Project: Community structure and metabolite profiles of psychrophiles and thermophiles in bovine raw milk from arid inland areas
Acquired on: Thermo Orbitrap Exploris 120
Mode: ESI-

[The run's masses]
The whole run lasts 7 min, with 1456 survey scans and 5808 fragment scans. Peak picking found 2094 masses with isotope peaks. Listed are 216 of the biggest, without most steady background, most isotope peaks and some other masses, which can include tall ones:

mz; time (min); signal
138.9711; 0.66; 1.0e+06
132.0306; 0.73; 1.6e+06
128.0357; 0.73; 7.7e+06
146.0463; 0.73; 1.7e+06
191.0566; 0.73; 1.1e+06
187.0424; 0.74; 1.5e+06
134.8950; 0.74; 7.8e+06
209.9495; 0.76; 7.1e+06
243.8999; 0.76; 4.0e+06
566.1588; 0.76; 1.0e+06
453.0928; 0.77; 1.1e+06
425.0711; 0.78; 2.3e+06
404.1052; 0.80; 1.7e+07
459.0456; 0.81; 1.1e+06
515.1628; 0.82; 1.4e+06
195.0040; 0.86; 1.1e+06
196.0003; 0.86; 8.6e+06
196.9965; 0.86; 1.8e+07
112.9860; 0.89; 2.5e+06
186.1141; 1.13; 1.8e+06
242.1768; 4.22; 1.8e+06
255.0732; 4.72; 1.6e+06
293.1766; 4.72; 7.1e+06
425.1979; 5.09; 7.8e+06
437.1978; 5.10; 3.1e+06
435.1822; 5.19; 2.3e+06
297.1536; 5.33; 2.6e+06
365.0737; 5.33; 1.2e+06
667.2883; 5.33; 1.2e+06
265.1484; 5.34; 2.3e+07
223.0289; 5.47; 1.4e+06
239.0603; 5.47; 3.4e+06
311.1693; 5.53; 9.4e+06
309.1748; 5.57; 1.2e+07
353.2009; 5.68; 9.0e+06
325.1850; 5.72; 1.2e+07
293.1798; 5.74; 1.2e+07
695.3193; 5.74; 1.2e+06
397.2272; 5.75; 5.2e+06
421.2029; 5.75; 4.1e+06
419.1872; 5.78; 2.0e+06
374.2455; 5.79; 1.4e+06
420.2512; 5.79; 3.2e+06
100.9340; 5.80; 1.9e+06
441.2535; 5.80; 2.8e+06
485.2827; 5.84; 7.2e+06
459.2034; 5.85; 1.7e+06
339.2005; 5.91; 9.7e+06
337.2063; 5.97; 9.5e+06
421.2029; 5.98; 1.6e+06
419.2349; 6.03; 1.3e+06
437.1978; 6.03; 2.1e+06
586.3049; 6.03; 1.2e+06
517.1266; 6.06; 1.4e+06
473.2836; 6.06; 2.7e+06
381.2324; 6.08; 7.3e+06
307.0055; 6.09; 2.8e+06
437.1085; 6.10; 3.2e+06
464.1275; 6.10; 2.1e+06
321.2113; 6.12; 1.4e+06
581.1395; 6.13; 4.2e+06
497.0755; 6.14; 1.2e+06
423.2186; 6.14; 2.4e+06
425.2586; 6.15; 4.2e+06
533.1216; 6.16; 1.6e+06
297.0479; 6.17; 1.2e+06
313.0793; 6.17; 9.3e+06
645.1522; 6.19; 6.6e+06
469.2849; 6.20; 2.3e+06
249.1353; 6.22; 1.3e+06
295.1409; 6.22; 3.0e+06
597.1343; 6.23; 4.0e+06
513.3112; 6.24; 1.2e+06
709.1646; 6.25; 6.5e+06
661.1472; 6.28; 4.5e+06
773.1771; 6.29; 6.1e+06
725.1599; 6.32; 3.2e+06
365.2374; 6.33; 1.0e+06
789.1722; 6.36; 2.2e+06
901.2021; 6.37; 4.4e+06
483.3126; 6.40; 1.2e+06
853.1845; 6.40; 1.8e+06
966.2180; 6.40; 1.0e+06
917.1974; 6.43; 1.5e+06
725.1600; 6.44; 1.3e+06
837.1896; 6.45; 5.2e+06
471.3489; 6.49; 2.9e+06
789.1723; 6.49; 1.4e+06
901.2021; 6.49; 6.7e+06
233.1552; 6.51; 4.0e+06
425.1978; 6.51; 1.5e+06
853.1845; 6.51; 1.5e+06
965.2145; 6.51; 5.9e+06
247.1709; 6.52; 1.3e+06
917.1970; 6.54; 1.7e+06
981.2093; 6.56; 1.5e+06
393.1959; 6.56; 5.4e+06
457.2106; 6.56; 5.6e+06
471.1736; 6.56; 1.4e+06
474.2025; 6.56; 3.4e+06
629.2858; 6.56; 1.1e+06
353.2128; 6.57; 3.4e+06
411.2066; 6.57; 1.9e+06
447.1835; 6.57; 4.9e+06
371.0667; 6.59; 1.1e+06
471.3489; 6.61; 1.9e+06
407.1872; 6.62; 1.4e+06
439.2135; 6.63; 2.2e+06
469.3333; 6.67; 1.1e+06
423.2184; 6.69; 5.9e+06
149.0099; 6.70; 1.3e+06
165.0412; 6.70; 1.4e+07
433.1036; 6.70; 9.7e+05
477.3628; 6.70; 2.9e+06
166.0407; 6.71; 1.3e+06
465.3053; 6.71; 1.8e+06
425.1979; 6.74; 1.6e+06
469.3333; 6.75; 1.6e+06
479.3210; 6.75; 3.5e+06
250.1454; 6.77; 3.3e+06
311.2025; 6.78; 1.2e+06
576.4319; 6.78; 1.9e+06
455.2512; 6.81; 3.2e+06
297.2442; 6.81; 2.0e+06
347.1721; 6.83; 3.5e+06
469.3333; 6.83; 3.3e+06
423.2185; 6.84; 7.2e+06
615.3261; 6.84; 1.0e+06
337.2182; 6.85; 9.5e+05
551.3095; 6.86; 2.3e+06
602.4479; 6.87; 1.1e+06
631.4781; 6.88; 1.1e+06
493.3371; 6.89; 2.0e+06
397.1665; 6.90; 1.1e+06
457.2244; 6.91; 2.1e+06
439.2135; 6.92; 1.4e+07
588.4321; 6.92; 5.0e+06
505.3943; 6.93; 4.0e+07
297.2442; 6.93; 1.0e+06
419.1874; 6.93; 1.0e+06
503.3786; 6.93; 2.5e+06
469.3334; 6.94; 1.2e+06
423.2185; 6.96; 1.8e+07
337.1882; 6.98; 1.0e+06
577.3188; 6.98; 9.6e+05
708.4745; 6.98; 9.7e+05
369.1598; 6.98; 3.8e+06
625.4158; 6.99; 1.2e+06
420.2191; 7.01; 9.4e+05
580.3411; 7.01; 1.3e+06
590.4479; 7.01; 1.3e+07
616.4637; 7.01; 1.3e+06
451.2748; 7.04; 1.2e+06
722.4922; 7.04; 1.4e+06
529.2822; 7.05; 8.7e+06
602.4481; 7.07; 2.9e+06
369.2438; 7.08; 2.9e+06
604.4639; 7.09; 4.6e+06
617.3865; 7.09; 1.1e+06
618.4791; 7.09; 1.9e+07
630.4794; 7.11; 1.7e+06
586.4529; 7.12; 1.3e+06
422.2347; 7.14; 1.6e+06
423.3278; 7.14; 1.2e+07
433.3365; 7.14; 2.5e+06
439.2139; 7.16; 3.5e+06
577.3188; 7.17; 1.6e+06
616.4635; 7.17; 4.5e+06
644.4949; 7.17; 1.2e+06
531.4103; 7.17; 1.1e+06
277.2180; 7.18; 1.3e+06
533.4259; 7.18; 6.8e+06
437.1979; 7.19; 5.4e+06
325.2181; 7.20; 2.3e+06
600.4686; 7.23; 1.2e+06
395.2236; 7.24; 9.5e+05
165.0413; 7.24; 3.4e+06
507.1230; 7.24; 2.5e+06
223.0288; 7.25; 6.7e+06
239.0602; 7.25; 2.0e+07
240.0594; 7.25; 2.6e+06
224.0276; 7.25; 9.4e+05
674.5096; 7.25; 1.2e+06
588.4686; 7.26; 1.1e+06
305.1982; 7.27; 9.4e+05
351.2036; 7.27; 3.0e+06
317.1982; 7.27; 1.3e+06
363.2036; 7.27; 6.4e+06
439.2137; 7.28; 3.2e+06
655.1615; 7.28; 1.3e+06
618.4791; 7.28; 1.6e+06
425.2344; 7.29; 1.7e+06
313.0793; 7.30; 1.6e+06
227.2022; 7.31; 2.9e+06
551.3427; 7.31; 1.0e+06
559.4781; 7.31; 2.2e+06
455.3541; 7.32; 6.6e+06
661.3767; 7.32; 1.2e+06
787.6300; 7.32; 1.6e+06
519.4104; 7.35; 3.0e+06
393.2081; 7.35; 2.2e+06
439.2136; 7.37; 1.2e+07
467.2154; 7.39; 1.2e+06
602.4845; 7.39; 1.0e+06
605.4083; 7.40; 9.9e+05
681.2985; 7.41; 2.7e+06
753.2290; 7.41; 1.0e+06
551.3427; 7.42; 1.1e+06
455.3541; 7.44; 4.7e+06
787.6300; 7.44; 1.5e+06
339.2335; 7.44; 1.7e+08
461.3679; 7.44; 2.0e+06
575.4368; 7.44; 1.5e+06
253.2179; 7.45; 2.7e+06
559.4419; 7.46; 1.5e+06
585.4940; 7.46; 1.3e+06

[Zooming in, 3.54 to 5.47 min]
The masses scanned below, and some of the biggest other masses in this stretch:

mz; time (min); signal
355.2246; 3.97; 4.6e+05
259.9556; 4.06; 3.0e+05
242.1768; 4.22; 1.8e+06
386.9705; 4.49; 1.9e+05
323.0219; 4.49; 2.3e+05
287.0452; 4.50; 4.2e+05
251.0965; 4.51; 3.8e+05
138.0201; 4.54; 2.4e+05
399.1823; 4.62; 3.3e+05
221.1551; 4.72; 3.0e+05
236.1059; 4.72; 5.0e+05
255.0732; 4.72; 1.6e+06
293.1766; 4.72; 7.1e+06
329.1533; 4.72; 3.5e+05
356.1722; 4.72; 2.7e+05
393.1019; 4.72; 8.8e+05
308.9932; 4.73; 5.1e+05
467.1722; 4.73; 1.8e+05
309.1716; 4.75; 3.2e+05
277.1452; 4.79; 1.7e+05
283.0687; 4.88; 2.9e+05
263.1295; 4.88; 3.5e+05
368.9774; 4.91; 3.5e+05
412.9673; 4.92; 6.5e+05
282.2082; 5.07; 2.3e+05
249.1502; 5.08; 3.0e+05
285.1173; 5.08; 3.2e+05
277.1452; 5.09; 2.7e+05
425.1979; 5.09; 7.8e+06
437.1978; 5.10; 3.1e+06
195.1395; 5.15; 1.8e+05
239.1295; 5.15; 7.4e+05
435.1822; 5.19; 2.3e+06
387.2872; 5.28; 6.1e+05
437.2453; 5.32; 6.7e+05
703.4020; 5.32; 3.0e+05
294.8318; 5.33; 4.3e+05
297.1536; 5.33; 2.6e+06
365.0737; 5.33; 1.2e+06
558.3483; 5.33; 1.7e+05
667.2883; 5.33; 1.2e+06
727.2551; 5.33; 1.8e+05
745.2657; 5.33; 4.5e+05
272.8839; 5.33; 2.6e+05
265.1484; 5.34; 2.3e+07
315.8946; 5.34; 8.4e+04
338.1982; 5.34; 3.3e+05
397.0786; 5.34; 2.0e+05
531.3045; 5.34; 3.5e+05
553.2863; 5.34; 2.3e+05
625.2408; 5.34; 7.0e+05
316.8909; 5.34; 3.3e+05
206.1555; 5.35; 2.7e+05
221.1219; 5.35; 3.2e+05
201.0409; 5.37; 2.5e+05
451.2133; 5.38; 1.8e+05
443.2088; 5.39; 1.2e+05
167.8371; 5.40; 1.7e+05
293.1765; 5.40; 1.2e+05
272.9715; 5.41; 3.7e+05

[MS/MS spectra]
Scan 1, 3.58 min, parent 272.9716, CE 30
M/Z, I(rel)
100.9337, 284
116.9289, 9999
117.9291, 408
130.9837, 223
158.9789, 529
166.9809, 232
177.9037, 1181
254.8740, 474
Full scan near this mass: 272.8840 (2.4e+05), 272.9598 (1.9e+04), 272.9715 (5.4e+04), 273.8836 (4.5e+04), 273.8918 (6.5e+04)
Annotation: Reads as inorganic or metal-containing ion. The spectrum may be mixed.

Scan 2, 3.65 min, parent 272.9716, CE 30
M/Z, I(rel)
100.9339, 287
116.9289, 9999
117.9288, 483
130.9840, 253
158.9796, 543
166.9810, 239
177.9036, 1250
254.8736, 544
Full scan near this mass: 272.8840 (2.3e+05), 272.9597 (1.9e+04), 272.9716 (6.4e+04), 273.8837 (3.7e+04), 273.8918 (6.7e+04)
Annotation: Reads as inorganic or metal-containing ion. The spectrum may be mixed.

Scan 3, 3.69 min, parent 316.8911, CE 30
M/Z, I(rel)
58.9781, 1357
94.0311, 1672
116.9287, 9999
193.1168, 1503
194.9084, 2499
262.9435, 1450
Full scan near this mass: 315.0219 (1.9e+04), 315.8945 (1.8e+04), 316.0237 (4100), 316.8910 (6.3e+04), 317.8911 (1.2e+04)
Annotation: Reads as inorganic or metal-containing ion.

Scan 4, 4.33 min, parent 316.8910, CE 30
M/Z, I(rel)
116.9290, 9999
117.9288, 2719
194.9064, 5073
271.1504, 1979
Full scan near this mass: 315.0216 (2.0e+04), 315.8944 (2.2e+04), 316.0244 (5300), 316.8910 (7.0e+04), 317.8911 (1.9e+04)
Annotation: Reads as inorganic or metal-containing ion.

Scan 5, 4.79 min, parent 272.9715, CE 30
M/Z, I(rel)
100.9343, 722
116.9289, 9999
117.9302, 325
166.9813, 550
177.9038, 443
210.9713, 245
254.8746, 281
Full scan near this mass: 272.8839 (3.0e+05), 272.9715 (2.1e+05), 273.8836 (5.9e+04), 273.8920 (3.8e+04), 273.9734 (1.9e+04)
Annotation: Reads as inorganic or metal-containing ion. The spectrum may be mixed.

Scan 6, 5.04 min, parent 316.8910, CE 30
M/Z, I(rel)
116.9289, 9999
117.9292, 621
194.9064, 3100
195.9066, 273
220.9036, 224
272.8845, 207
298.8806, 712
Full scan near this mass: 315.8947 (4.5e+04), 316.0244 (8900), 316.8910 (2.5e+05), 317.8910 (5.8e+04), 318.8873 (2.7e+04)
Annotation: Reads as inorganic or metal-containing ion.

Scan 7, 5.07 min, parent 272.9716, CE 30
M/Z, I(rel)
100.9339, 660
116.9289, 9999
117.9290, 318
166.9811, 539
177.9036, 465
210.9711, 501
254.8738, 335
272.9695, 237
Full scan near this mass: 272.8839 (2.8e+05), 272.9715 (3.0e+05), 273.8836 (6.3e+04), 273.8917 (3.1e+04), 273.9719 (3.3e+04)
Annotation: Reads as inorganic or metal-containing ion.

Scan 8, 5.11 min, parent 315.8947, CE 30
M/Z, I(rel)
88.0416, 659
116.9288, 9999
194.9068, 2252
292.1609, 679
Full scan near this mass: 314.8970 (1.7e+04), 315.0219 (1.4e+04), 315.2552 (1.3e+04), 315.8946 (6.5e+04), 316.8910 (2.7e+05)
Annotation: Reads as inorganic or metal-containing ion.

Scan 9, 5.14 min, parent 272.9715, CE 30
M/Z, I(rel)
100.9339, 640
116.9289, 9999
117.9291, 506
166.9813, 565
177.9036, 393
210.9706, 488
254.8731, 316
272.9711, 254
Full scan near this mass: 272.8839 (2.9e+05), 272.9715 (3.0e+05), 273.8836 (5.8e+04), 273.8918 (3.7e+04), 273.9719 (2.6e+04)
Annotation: Reads as inorganic or metal-containing ion. The spectrum may be mixed.

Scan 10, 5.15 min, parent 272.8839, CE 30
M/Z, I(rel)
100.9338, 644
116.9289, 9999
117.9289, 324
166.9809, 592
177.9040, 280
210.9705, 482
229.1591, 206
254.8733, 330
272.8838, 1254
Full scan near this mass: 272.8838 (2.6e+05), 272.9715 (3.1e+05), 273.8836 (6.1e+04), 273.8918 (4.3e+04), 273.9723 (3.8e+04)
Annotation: Reads as inorganic or metal-containing ion. The spectrum may be mixed.

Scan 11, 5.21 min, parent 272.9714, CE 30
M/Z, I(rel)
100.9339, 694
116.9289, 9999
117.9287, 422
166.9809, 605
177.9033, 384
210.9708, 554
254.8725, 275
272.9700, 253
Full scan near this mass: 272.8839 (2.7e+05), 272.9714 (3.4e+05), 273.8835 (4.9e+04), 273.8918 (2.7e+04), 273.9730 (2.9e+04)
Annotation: Reads as inorganic or metal-containing ion.

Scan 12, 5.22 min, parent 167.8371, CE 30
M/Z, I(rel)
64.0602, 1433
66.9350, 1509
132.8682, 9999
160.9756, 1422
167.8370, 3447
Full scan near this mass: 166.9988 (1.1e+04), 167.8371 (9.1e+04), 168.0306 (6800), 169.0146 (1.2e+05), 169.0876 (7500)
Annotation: Reads as inorganic or metal-containing ion.

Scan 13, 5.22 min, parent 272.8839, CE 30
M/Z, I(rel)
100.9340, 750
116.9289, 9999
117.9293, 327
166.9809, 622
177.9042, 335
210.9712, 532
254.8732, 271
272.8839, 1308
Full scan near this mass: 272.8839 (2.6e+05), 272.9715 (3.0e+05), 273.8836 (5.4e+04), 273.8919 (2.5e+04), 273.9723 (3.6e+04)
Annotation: Reads as inorganic or metal-containing ion. The spectrum may be mixed.

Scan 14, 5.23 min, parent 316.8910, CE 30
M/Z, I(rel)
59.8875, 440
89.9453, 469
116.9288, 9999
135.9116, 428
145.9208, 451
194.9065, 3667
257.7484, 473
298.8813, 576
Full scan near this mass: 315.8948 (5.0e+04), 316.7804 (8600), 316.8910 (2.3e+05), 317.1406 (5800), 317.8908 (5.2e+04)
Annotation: Reads as inorganic or metal-containing ion.

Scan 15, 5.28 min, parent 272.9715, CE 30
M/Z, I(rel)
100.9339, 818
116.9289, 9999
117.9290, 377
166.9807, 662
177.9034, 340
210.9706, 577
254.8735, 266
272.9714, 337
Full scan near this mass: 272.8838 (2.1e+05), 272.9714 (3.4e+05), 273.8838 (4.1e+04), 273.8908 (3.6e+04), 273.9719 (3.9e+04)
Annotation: Reads as inorganic or metal-containing ion.

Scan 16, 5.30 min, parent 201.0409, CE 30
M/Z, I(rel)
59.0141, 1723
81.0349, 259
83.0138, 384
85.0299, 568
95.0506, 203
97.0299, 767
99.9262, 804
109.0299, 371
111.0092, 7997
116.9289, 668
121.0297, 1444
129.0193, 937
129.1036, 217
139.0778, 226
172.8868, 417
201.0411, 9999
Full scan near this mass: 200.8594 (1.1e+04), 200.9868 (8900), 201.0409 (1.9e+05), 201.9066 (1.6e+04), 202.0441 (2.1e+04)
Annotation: Peaks explained: 111.0092 C5H3O3-, 59.0141 C2H3O2-. Composition C8H9O6-; not identified further.

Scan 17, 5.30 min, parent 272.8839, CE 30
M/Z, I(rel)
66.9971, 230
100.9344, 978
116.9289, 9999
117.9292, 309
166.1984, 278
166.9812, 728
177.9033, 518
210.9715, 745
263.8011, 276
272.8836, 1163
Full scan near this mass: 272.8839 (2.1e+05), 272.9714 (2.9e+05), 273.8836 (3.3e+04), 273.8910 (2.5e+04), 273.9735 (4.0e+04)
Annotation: Reads as inorganic or metal-containing ion. The spectrum may be mixed.

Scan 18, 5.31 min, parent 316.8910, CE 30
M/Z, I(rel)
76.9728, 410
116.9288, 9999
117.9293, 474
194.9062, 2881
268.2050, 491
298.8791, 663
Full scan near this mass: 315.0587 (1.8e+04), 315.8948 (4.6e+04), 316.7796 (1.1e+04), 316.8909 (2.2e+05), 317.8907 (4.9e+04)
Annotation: Reads as inorganic or metal-containing ion.

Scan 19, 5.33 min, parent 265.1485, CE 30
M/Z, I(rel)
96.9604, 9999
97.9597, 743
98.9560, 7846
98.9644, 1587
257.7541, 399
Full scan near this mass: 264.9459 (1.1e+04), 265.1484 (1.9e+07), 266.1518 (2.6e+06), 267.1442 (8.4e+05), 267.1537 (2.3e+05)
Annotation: [M-H]- of C12H26O4S; a weak lead is Dodecyl sulfate, CCCCCCCCCCCCOS(=O)(=O)O or something close to it. Likely class: Organic sulfuric acids and derivatives.

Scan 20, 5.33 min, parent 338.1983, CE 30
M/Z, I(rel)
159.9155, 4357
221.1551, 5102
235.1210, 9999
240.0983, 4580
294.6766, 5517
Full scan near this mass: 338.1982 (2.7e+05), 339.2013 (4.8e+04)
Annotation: Tentative composition C18H28NO5-.

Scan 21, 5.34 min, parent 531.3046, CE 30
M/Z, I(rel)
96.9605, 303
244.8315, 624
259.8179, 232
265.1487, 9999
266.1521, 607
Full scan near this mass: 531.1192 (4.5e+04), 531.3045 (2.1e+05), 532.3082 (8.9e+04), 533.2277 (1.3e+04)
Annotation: Elutes with scan 19, and the two masses fit one molecule, C12H26O4S, as [M-H]- there and [2M-H]- here. So this ion is probably C24H51O8S2-.

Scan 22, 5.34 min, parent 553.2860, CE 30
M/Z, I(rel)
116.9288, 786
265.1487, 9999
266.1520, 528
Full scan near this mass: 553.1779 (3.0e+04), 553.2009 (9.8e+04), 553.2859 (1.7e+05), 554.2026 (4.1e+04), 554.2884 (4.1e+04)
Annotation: Comes out with scan 19, and together they fit one molecule, C12H26O4S, as [M-H]- there and [2M+Na-2H]- here. So this ion is probably C24H50NaO8S2-.

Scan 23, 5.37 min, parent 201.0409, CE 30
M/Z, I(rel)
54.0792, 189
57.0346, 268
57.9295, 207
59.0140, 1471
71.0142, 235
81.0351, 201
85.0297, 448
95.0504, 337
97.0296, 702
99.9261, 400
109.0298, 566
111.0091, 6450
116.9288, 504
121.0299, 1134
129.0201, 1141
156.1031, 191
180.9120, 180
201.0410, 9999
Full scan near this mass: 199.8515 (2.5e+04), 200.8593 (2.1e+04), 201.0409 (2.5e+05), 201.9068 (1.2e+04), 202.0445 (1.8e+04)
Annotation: Peaks explained: 129.0201 C5H5O4-, 111.0091 C5H3O3-, 59.0140 C2H3O2-. Composition C8H9O6-; not identified further.

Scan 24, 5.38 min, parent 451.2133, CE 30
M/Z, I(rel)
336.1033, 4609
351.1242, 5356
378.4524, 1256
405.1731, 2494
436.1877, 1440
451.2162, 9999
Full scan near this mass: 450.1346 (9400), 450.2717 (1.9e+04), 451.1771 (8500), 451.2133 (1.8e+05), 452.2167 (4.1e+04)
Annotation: Assigned ions: 405.1731 C25H25O5-, 351.1242 C21H19O5-. Tentative composition C27H31O6-.

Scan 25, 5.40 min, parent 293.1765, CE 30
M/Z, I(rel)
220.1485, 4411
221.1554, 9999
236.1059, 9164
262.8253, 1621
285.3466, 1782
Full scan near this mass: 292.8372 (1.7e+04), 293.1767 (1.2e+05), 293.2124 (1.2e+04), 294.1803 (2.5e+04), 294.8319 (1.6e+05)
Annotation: Composition C17H25O4-; not identified further. Likely class: Prenol lipids.

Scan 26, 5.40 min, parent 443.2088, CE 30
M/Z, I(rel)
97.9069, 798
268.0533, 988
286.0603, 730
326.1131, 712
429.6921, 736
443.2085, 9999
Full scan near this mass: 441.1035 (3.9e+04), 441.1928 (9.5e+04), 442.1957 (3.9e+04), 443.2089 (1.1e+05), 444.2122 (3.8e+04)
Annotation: Tentative composition C25H31O7-. Another ion of the same compound would help confirm this.

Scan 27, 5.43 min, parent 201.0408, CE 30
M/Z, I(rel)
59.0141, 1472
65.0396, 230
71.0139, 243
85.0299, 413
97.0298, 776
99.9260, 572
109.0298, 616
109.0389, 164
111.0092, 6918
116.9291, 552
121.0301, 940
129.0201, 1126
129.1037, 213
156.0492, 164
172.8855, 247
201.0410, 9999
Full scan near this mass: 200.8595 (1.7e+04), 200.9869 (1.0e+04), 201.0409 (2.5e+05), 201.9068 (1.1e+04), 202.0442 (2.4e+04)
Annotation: Peaks explained: 129.0201 C5H5O4-, 121.0301 C7H5O2-, 111.0092 C5H3O3-, 109.0298 C6H5O2-, 97.0298 C5H5O2-, 59.0141 C2H3O2-. Composition C8H9O6-; not identified further.

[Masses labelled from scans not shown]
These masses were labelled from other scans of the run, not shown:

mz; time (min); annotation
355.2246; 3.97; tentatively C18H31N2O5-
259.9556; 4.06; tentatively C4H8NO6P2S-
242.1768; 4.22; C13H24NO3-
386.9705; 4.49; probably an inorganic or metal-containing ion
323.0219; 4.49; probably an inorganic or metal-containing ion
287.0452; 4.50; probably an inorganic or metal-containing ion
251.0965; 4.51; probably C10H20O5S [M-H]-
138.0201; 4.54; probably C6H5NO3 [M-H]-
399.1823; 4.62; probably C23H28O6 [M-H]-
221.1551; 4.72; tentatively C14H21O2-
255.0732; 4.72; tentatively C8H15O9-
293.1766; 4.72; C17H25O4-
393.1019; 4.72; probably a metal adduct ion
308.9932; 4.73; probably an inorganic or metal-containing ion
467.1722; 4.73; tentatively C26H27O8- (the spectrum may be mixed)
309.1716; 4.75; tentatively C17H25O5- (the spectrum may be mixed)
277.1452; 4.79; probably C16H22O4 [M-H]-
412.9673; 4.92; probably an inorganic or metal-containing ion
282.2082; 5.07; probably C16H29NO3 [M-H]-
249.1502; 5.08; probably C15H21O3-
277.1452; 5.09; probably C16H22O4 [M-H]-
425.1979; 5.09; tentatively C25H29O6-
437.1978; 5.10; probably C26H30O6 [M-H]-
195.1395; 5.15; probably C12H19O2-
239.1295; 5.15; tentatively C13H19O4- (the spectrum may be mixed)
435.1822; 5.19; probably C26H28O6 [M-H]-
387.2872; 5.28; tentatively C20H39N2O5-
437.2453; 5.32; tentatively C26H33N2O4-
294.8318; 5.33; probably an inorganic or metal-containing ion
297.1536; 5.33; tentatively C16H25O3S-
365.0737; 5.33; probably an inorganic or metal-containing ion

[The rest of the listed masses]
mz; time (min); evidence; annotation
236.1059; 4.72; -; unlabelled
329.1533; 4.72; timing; probably [M+Cl]- of the molecule that gives 293.1766 (C17H26O4)
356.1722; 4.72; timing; probably [M+NO3]- of the molecule that gives 293.1766 (C17H26O4)
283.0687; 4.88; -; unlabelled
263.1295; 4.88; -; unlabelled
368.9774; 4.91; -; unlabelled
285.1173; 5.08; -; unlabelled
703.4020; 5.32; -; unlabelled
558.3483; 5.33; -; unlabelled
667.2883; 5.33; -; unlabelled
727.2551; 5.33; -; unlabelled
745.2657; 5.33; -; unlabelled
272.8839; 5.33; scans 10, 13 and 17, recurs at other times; probably an inorganic or metal-containing ion (perhaps background, or a peak's tail)
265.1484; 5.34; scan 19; tentatively Dodecyl sulfate or an isomer, C12H26O4S [M-H]-, usually a lab contaminant
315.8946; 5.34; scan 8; probably an inorganic or metal-containing ion
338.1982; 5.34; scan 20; tentatively C18H28NO5-
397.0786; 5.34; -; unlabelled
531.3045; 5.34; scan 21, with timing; probably [2M-H]- of the molecule that gives 265.1484 (tentatively Dodecyl sulfate or an isomer), usually a lab contaminant
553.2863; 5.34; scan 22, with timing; probably [2M+Na-2H]- of the molecule that gives 265.1484 (tentatively Dodecyl sulfate or an isomer), usually a lab contaminant
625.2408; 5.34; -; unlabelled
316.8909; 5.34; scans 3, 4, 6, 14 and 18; probably an inorganic or metal-containing ion
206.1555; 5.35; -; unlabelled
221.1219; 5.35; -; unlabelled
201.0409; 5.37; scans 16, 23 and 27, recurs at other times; C8H9O6- (perhaps background, or a peak's tail)
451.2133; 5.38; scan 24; tentatively C27H31O6-
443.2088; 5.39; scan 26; tentatively C25H31O7-
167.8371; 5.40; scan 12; probably an inorganic or metal-containing ion
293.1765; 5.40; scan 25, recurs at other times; C17H25O4- (perhaps background, or a peak's tail)
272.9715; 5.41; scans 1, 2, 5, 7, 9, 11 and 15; probably an inorganic or metal-containing ion

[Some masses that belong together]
- At 4.72 min, 3 masses probably come from one molecule, C17H26O4: 293.1766 [M-H]-, 329.1533 [M+Cl]- and 356.1722 [M+NO3]-.
- At 5.34 min, 3 masses probably come from one molecule, tentatively Dodecyl sulfate or an isomer (C12H26O4S), usually a lab contaminant: 265.1484 [M-H]-, 531.3045 [2M-H]- and 553.2863 [2M+Na-2H]-.